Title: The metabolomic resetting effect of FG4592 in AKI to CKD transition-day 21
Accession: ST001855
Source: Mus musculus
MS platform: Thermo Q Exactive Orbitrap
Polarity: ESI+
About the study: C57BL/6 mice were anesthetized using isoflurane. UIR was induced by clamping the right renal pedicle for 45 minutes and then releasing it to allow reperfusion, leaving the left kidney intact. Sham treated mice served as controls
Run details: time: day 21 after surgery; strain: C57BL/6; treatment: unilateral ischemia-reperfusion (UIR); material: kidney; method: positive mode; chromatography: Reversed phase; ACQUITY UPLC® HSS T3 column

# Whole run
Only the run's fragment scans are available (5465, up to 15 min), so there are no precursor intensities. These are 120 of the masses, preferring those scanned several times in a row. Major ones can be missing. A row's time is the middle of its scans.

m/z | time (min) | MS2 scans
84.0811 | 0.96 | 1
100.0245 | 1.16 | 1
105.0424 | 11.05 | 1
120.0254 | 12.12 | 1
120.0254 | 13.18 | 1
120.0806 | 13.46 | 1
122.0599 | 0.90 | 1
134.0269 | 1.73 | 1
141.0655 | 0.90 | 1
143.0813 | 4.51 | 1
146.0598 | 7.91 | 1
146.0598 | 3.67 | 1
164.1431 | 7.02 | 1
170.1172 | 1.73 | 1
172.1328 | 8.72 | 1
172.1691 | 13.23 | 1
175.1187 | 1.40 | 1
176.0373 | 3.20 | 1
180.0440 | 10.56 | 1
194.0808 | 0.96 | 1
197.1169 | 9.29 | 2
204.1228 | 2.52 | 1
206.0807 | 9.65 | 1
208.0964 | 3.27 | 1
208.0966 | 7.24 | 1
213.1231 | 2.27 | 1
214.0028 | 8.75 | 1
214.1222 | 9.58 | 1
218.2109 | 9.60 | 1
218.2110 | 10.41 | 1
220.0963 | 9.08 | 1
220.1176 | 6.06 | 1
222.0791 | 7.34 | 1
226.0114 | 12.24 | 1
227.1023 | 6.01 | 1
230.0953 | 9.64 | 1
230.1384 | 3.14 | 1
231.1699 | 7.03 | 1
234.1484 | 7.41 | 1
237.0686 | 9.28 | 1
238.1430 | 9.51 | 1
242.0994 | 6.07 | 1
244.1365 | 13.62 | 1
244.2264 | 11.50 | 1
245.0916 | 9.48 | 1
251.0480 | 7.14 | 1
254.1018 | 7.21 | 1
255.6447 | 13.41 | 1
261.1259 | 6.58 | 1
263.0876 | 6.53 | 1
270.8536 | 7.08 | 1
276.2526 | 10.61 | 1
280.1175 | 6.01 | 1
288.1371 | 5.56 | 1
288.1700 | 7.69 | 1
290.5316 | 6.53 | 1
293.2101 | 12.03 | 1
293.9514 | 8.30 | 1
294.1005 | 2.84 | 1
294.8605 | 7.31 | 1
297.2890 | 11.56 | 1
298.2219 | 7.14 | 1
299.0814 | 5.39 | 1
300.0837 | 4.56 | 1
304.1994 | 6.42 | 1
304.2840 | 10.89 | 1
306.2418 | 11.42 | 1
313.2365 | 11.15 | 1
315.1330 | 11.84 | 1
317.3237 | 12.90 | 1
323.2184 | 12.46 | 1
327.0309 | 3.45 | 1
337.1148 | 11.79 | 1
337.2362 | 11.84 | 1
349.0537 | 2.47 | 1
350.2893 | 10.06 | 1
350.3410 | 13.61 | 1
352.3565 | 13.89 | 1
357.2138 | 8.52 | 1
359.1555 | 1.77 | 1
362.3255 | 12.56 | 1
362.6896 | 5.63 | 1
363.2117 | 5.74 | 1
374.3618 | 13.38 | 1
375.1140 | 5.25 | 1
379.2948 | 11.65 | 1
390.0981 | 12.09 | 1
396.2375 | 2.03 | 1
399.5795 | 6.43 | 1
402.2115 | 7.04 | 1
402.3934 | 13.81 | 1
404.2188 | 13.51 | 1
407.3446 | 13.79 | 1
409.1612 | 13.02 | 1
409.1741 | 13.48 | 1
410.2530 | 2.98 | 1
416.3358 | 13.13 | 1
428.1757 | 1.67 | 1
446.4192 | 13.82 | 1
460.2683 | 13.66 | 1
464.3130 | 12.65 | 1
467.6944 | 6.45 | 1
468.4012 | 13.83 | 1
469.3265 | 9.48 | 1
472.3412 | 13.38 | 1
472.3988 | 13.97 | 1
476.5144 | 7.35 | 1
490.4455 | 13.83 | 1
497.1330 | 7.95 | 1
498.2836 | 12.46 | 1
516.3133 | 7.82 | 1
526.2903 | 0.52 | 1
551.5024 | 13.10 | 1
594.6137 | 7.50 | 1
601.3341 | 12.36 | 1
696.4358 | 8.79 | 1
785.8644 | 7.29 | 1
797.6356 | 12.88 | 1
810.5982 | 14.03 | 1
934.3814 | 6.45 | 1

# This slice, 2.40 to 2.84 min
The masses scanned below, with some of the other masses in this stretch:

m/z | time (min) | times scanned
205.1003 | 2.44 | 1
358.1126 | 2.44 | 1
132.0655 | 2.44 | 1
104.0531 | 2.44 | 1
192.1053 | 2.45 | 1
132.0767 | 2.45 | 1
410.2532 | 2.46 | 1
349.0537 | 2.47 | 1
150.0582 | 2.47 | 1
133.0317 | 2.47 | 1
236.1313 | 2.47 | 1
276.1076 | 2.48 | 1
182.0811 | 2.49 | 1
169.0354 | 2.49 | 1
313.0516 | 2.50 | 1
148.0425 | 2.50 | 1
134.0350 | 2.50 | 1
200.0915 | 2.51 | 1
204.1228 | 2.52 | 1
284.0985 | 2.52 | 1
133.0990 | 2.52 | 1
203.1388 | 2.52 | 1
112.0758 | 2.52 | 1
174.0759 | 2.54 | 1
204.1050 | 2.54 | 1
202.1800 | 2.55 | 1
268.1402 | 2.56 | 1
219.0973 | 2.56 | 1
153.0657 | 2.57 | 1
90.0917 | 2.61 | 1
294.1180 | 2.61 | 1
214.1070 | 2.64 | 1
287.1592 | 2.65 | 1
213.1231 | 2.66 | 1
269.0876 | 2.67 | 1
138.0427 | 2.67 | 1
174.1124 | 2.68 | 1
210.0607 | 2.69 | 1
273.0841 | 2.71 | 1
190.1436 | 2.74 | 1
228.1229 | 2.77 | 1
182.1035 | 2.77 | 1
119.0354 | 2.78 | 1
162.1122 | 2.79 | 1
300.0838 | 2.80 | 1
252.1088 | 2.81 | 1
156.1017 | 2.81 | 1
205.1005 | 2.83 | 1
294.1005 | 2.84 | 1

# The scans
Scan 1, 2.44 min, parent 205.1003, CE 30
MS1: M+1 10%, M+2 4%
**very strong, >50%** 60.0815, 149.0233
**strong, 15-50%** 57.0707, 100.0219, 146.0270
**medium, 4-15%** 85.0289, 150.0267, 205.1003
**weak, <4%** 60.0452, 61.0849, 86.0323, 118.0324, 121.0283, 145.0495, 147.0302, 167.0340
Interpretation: Losses from the precursor: C3H9N to 146.0270. By mass alone: 85.0289 C4H5O2+. No formula scored well. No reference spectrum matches.

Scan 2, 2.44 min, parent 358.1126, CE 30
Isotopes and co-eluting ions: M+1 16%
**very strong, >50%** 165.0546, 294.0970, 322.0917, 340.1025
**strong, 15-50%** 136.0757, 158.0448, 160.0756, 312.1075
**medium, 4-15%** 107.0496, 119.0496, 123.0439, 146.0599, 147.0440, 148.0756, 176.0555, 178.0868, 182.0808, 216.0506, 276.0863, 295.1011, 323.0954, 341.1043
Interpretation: Likely formula C15H19NO9 ([M+H]+, ion C15H20NO9+). Estimated probability 0.99.
Structure candidates for C15H19NO9 [M+H]+, most likely first:
  O=C(O)C(Cc1ccc(O)cc1)NC(=O)C1OC(O)C(O)C(O)C1O (in silico): 16%
  not listed: 84%
Peak assignments:
  340.1025: C15H18NO8+
  322.0917: C15H16NO7+
  312.1075: C14H18NO7+
  294.0970: C14H16NO6+
  276.0863: C14H14NO5+
  216.0506: C8H10NO6+
  182.0808: C9H12NO3+
  178.0868: C10H12NO2+
  176.0555: C6H10NO5+
  165.0546: C9H9O3+
  160.0756: C10H10NO+
  158.0448: C6H8NO4+
  148.0756: C9H10NO+
  147.0440: C9H7O2+
  146.0599: C9H8NO+
  136.0757: C8H10NO+
  123.0439: C7H7O2+
  119.0496: C8H7O+
  107.0496: C7H7O+

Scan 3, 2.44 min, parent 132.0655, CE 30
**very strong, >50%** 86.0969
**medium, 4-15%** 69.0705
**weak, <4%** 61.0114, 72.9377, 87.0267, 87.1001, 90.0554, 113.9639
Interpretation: Composition C5H10NO3+; not identified further. Much of the strong signal is not assigned to this ion. The spectrum may be mixed.

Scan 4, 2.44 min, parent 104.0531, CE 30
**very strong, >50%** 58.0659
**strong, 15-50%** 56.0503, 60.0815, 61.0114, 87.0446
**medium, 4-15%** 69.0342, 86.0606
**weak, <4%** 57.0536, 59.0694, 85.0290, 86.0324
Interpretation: Composition C4H10NS+; not identified further. May be an in-source fragment. Estimated probability 1.00.
Peak assignments:
  61.0114: C2H5S+
  60.0815: C3H10N+
  58.0659: C3H8N+
  56.0503: C3H6N+

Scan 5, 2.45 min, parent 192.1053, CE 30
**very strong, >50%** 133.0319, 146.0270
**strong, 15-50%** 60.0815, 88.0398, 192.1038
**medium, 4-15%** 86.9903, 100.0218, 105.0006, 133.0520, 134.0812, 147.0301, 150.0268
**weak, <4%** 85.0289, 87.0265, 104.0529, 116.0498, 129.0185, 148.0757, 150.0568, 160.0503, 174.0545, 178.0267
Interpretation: Tentative composition C8H18NO2S+. Estimated probability 0.51. The spectrum may be mixed.
Peak assignments:
  192.1038: C8H18NO2S+ (precursor)
  133.0319: C5H9O2S+
  105.0006: C3H5O2S+
  100.0218: C4H6NS+
  88.0398: C3H6NO2+
  86.9903: C3H3OS+
  60.0815: C3H10N+

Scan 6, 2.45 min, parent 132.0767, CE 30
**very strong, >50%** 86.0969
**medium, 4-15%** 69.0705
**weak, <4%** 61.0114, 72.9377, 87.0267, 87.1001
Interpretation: No formula scored well. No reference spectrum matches. The spectrum may be mixed.

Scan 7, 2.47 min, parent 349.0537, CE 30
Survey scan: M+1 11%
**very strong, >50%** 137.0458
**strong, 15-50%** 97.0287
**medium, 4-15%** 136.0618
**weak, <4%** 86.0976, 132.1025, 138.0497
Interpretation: [M+H]+ of C10H13N4O8P; best candidate, uncertain: Inosine-5'-monophosphate, O=c1nc[nH]c2c1ncn2C1OC(COP(=O)(O)O)C(O)C1O. Estimated probability 0.68. Class: Purine nucleotides.
Structure candidates for C10H13N4O8P [M+H]+, most likely first:
  Inosine-5'-monophosphate, O=c1nc[nH]c2c1ncn2C1OC(COP(=O)(O)O)C(O)C1O: 68%
  not listed: 32%
Peak assignments:
  137.0458: C5H5N4O+
  97.0287: C5H5O2+

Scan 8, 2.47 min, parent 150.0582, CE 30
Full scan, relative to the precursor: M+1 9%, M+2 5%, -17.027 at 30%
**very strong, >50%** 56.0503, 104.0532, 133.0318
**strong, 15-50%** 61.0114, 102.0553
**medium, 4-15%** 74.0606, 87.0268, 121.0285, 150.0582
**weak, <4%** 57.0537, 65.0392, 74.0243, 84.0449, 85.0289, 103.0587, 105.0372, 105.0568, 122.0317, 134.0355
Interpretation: C5H11NO2S, seen as [M+H]+. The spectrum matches Methionine, CSCCC(N)C(=O)O (MSI level 2). Compound class: Organic acids and derivatives > Carboxylic acids and derivatives.
Peak assignments:
  150.0582: C5H12NO2S+ (precursor)
  133.0318: C5H9O2S+
  105.0372: C4H9OS+
  104.0532: C4H10NS+
  102.0553: C4H8NO2+
  87.0268: C4H7S+
  85.0289: C4H5O2+
  84.0449: C4H6NO+
  74.0606: C3H8NO+
  74.0243: C2H4NO2+
  61.0114: C2H5S+
  56.0503: C3H6N+

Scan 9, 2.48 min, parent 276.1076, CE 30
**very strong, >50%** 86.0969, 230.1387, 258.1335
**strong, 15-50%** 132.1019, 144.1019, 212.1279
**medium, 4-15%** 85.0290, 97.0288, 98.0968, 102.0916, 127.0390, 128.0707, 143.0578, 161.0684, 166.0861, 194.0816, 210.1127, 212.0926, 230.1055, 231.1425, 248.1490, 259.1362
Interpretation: By mass alone: 144.1019 C7H14NO2+, 132.1019 C6H14NO2+, 128.0707 C6H10NO2+, 127.0390 C6H7O3+, 102.0916 C5H12NO+, 98.0968 C6H12N+, 97.0288 C5H5O2+, 86.0969 C5H12N+, 85.0290 C4H5O2+. Commonly read as 86.0969 (leucine or isoleucine immonium), though other structures fit. No formula scored well. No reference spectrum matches. The spectrum may be mixed.

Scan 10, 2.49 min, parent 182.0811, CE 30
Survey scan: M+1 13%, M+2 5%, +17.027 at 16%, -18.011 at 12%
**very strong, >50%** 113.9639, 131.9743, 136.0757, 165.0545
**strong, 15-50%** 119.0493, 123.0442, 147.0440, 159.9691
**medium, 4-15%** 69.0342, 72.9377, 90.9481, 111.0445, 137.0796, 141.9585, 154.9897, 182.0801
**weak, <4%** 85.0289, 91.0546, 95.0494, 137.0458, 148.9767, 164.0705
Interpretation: Composition C9H12NO3+; not identified further. May be an in-source fragment. Estimated probability 1.00.
Peak assignments:
  182.0801: C9H12NO3+ (precursor)
  165.0545: C9H9O3+
  147.0440: C9H7O2+
  136.0757: C8H10NO+
  123.0442: C7H7O2+
  119.0493: C8H7O+
  111.0445: C6H7O2+
  69.0342: C4H5O+

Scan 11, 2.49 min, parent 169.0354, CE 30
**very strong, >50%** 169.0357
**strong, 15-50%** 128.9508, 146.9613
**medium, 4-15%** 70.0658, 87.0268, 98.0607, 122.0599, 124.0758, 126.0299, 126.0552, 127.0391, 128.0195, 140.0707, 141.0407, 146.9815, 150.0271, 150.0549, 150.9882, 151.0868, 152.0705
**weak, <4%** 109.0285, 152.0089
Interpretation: Likely formula C5H4N4O3 ([M+H]+, ion C5H5N4O3+). The spectrum may be mixed.

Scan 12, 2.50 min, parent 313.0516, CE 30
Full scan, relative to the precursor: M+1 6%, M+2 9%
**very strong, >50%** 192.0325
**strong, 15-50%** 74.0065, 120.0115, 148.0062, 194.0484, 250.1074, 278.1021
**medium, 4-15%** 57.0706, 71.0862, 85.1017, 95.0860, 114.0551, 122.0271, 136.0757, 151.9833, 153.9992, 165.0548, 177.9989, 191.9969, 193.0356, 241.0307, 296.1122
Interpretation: Likely formula C9H16N2O6S2 ([M+H]+, ion C9H17N2O6S2+). Estimated probability 1.00.
Structure candidates for C9H16N2O6S2 [M+H]+, most likely first:
  CC(O)C(=O)NC(CSSCC(N)C(=O)O)C(=O)O (in silico): 17%
  not listed: 83%
Peak assignments:
  241.0307: C6H13N2O4S2+
  194.0484: C6H12NO4S+
  192.0325: C6H10NO4S+
  191.9969: C5H6NO5S+
  177.9989: C5H8NO2S2+
  165.0548: C9H9O3+
  153.9992: C3H8NO2S2+
  151.9833: C3H6NO2S2+
  148.0062: C4H6NO3S+
  136.0757: C8H10NO+
  122.0271: C3H8NO2S+
  120.0115: C3H6NO2S+
  114.0551: C5H8NO2+
  95.0860: C7H11+
  85.1017: C6H13+
  74.0065: C2H4NS+
  71.0862: C5H11+
  57.0706: C4H9+

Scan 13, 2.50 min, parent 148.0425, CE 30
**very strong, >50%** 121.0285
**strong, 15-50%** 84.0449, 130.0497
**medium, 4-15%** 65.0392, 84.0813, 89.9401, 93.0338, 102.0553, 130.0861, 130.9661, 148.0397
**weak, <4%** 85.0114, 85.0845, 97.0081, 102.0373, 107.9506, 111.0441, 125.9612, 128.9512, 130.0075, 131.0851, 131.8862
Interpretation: Tentative composition C5H10NO2S+. Much of the strong signal is not assigned to this ion. The spectrum may be mixed.

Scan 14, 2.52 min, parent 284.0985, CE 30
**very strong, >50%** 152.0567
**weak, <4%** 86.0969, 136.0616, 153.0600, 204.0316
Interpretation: Likely formula C10H13N5O5 ([M+H]+, ion C10H14N5O5+). Estimated probability 0.96.
Structure candidates for C10H13N5O5 [M+H]+, most likely first:
  Guanosine, Nc1nc2c(ncn2C2OC(CO)C(O)C2O)c(=O)[nH]1: 13%
  Nc1c2ncn(C3OC(CO)C(O)C3O)c2nc[n+]1[O-]: 5%
  not listed: 82%
Peak assignments:
  152.0567: C5H6N5O+

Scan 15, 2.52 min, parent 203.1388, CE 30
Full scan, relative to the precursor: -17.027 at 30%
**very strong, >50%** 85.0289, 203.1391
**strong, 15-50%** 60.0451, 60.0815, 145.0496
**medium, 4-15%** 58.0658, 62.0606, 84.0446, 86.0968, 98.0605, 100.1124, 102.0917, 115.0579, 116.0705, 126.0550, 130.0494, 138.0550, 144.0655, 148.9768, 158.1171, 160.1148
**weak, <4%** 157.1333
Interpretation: Likely formula C9H19N2O3 ([M]+, ion C9H19N2O3+). Estimated probability 0.71.
Structure candidates for C9H19N2O3 [M]+, most likely first:
  CC(=O)NC(=O)CC(O)C[N+](C)(C)C (in silico): 9%
  3-acetamido-4-(trimethylazaniumyl)butanoate, CC(=O)NC(CC(=O)O)C[N+](C)(C)C: 8%
  not listed: 83%
Peak assignments:
  203.1391: C9H19N2O3+ (precursor)
  158.1171: C8H16NO2+
  157.1333: C8H17N2O+
  144.0655: C6H10NO3+
  130.0494: C5H8NO3+
  126.0550: C6H8NO2+
  116.0705: C5H10NO2+
  102.0917: C5H12NO+
  100.1124: C6H14N+
  98.0605: C5H8NO+
  86.0968: C5H12N+
  85.0289: C4H5O2+
  84.0446: C4H6NO+
  62.0606: C2H8NO+
  60.0815: C3H10N+
  60.0451: C2H6NO+
  58.0658: C3H8N+

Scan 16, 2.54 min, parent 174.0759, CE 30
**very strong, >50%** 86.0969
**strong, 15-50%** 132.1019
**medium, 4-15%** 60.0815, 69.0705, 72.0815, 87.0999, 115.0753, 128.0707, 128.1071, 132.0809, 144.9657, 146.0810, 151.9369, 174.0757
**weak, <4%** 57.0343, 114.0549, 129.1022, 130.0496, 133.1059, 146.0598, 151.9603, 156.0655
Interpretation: Composition C7H12NO4+; not identified further. Estimated probability 0.98.
Peak assignments:
  174.0757: C7H12NO4+ (precursor)
  146.0810: C6H12NO3+
  128.0707: C6H10NO2+
  115.0753: C6H11O2+
  86.0969: C5H12N+
  72.0815: C4H10N+
  69.0705: C5H9+
  60.0815: C3H10N+

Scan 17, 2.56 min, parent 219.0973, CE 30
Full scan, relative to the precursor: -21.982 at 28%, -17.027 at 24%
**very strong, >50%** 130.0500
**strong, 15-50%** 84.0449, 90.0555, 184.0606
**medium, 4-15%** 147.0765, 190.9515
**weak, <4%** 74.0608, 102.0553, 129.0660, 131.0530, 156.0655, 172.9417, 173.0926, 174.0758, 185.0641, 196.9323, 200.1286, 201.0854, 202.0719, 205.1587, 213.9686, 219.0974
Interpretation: Likely formula C8H14N2O5 ([M+H]+, ion C8H15N2O5+). Estimated probability 0.98.
Structure candidates for C8H14N2O5 [M+H]+, most likely first:
  N-lactoylglutamine, CC(O)C(=O)NC(CCC(N)=O)C(=O)O: 49%
  not listed: 51%
Peak assignments:
  219.0974: C8H15N2O5+ (precursor)
  184.0606: C8H10NO4+
  147.0765: C5H11N2O3+
  130.0500: C5H8NO3+
  90.0555: C3H8NO2+
  84.0449: C4H6NO+

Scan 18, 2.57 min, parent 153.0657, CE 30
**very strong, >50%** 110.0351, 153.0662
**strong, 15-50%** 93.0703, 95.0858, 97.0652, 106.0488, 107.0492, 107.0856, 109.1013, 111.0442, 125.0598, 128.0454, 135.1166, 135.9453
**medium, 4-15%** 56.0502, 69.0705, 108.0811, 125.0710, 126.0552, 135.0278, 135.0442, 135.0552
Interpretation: Likely formula C7H8N2O2 ([M+H]+, ion C7H9N2O2+). The spectrum may be mixed.

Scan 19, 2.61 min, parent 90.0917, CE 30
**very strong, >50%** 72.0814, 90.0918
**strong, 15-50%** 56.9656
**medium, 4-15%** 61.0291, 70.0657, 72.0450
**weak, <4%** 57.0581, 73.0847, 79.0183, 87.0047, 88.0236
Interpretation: Losses from the precursor: H2O to 72.0814. By mass alone: 72.0814 C4H10N+. No formula scored well. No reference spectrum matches. The spectrum may be mixed.

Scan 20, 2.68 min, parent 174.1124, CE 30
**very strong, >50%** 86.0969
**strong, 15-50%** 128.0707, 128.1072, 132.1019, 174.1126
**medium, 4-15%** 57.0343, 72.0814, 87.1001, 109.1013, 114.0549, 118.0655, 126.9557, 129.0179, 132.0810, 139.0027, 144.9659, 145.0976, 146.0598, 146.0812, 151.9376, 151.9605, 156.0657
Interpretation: Composition C8H16NO3+; not identified further. Estimated probability 0.98. Class: Carboxylic acids and derivatives. This scan alone may not settle the call. The spectrum may be mixed.
Structure candidates for C8H15NO3 [M+H]+, most likely first:
  N-acetyl-l-leucine, CC(=O)NC(CC(C)C)C(=O)O: 23%
  N-Acetyl-allo-isoleucine, CCC(C)C(NC(C)=O)C(=O)O: 13%
  N-acetyl-d-norleucine, CCCCC(NC(C)=O)C(=O)O: 3%
  not listed: 61%
Peak assignments:
  174.1126: C8H16NO3+ (precursor)
  146.0812: C6H12NO3+
  132.1019: C6H14NO2+
  128.1072: C7H14NO+
  128.0707: C6H10NO2+
  114.0549: C5H8NO2+
  86.0969: C5H12N+
  72.0814: C4H10N+
  57.0343: C3H5O+

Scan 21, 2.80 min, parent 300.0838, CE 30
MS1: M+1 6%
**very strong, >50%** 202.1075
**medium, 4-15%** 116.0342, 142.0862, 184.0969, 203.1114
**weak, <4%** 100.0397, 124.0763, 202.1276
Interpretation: [M+H]+ of C9H18NO8P; a weak lead is Phosphopantothenic acid, CC(C)(COP(=O)(O)O)C(O)C(=O)NCCC(=O)O or something close to it. Estimated probability 0.53. Class: Carboxylic acids and derivatives.
Structure candidates for C9H18NO8P [M+H]+, most likely first:
  Phosphopantothenic acid, CC(C)(COP(=O)(O)O)C(O)C(=O)NCCC(=O)O: 47%
  not listed: 53%
Peak assignments:
  202.1075: C9H16NO4+
  142.0862: C7H12NO2+
  116.0342: C4H6NO3+

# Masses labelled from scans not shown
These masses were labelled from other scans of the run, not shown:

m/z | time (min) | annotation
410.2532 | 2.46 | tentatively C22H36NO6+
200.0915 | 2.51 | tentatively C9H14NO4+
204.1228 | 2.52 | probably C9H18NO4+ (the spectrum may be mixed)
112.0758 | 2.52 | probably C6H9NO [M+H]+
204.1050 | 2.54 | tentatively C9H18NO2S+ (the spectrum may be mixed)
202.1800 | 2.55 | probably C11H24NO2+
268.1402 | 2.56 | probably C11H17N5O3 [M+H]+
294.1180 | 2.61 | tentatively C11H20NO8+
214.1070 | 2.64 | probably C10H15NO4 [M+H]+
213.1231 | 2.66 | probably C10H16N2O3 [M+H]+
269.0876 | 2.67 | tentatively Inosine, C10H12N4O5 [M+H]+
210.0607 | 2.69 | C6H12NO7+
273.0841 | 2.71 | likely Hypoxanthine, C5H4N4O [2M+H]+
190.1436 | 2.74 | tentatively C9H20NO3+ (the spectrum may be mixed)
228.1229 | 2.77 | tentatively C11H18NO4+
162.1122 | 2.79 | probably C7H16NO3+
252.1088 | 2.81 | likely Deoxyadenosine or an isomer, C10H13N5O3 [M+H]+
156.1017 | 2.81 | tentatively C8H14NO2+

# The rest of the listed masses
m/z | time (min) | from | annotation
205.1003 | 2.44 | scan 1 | not assigned
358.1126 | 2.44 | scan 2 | probably C15H19NO9 [M+H]+
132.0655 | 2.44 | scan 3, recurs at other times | probably C5H10NO3+ (the spectrum may be mixed) (perhaps background, or a peak's tail)
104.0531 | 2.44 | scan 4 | C4H10NS+
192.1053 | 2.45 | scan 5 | tentatively C8H18NO2S+ (the spectrum may be mixed)
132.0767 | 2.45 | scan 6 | not assigned
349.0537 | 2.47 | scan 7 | tentatively Inosine-5'-monophosphate, C10H13N4O8P [M+H]+
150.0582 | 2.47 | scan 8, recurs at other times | putatively Methionine, C5H11NO2S [M+H]+ (perhaps background, or a peak's tail)
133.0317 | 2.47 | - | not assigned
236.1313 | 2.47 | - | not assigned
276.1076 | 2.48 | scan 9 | not assigned
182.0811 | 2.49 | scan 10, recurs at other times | C9H12NO3+ (perhaps background, or a peak's tail)
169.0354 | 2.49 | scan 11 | probably C5H4N4O3 [M+H]+ (the spectrum may be mixed)
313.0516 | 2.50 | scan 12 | probably C9H16N2O6S2 [M+H]+
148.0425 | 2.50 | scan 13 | tentatively C5H10NO2S+ (the spectrum may be mixed)
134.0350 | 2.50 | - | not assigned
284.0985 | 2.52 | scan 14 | probably C10H13N5O5 [M+H]+
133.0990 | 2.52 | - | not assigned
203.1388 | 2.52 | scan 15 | probably C9H19N2O3 [M]+
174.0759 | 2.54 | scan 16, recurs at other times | C7H12NO4+ (perhaps background, or a peak's tail)
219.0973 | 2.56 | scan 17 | probably C8H14N2O5 [M+H]+
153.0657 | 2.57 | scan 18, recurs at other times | probably C7H8N2O2 [M+H]+ (the spectrum may be mixed) (perhaps background, or a peak's tail)
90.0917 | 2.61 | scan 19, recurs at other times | not assigned (perhaps background, or a peak's tail)
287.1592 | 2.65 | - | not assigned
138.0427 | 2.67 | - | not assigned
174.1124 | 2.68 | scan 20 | probably C8H16NO3+ (the spectrum may be mixed)
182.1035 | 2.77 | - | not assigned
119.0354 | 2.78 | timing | probably [M+H-H2O]+ of the molecule that gives 273.0841 (likely Hypoxanthine)
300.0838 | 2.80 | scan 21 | tentatively Phosphopantothenic acid or an isomer, C9H18NO8P [M+H]+
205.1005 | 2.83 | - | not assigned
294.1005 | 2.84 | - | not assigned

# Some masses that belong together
- At 2.71 min, 2 masses probably come from one molecule, likely Hypoxanthine (C5H4N4O): 273.0841 [2M+H]+ and 119.0354 [M+H-H2O]+.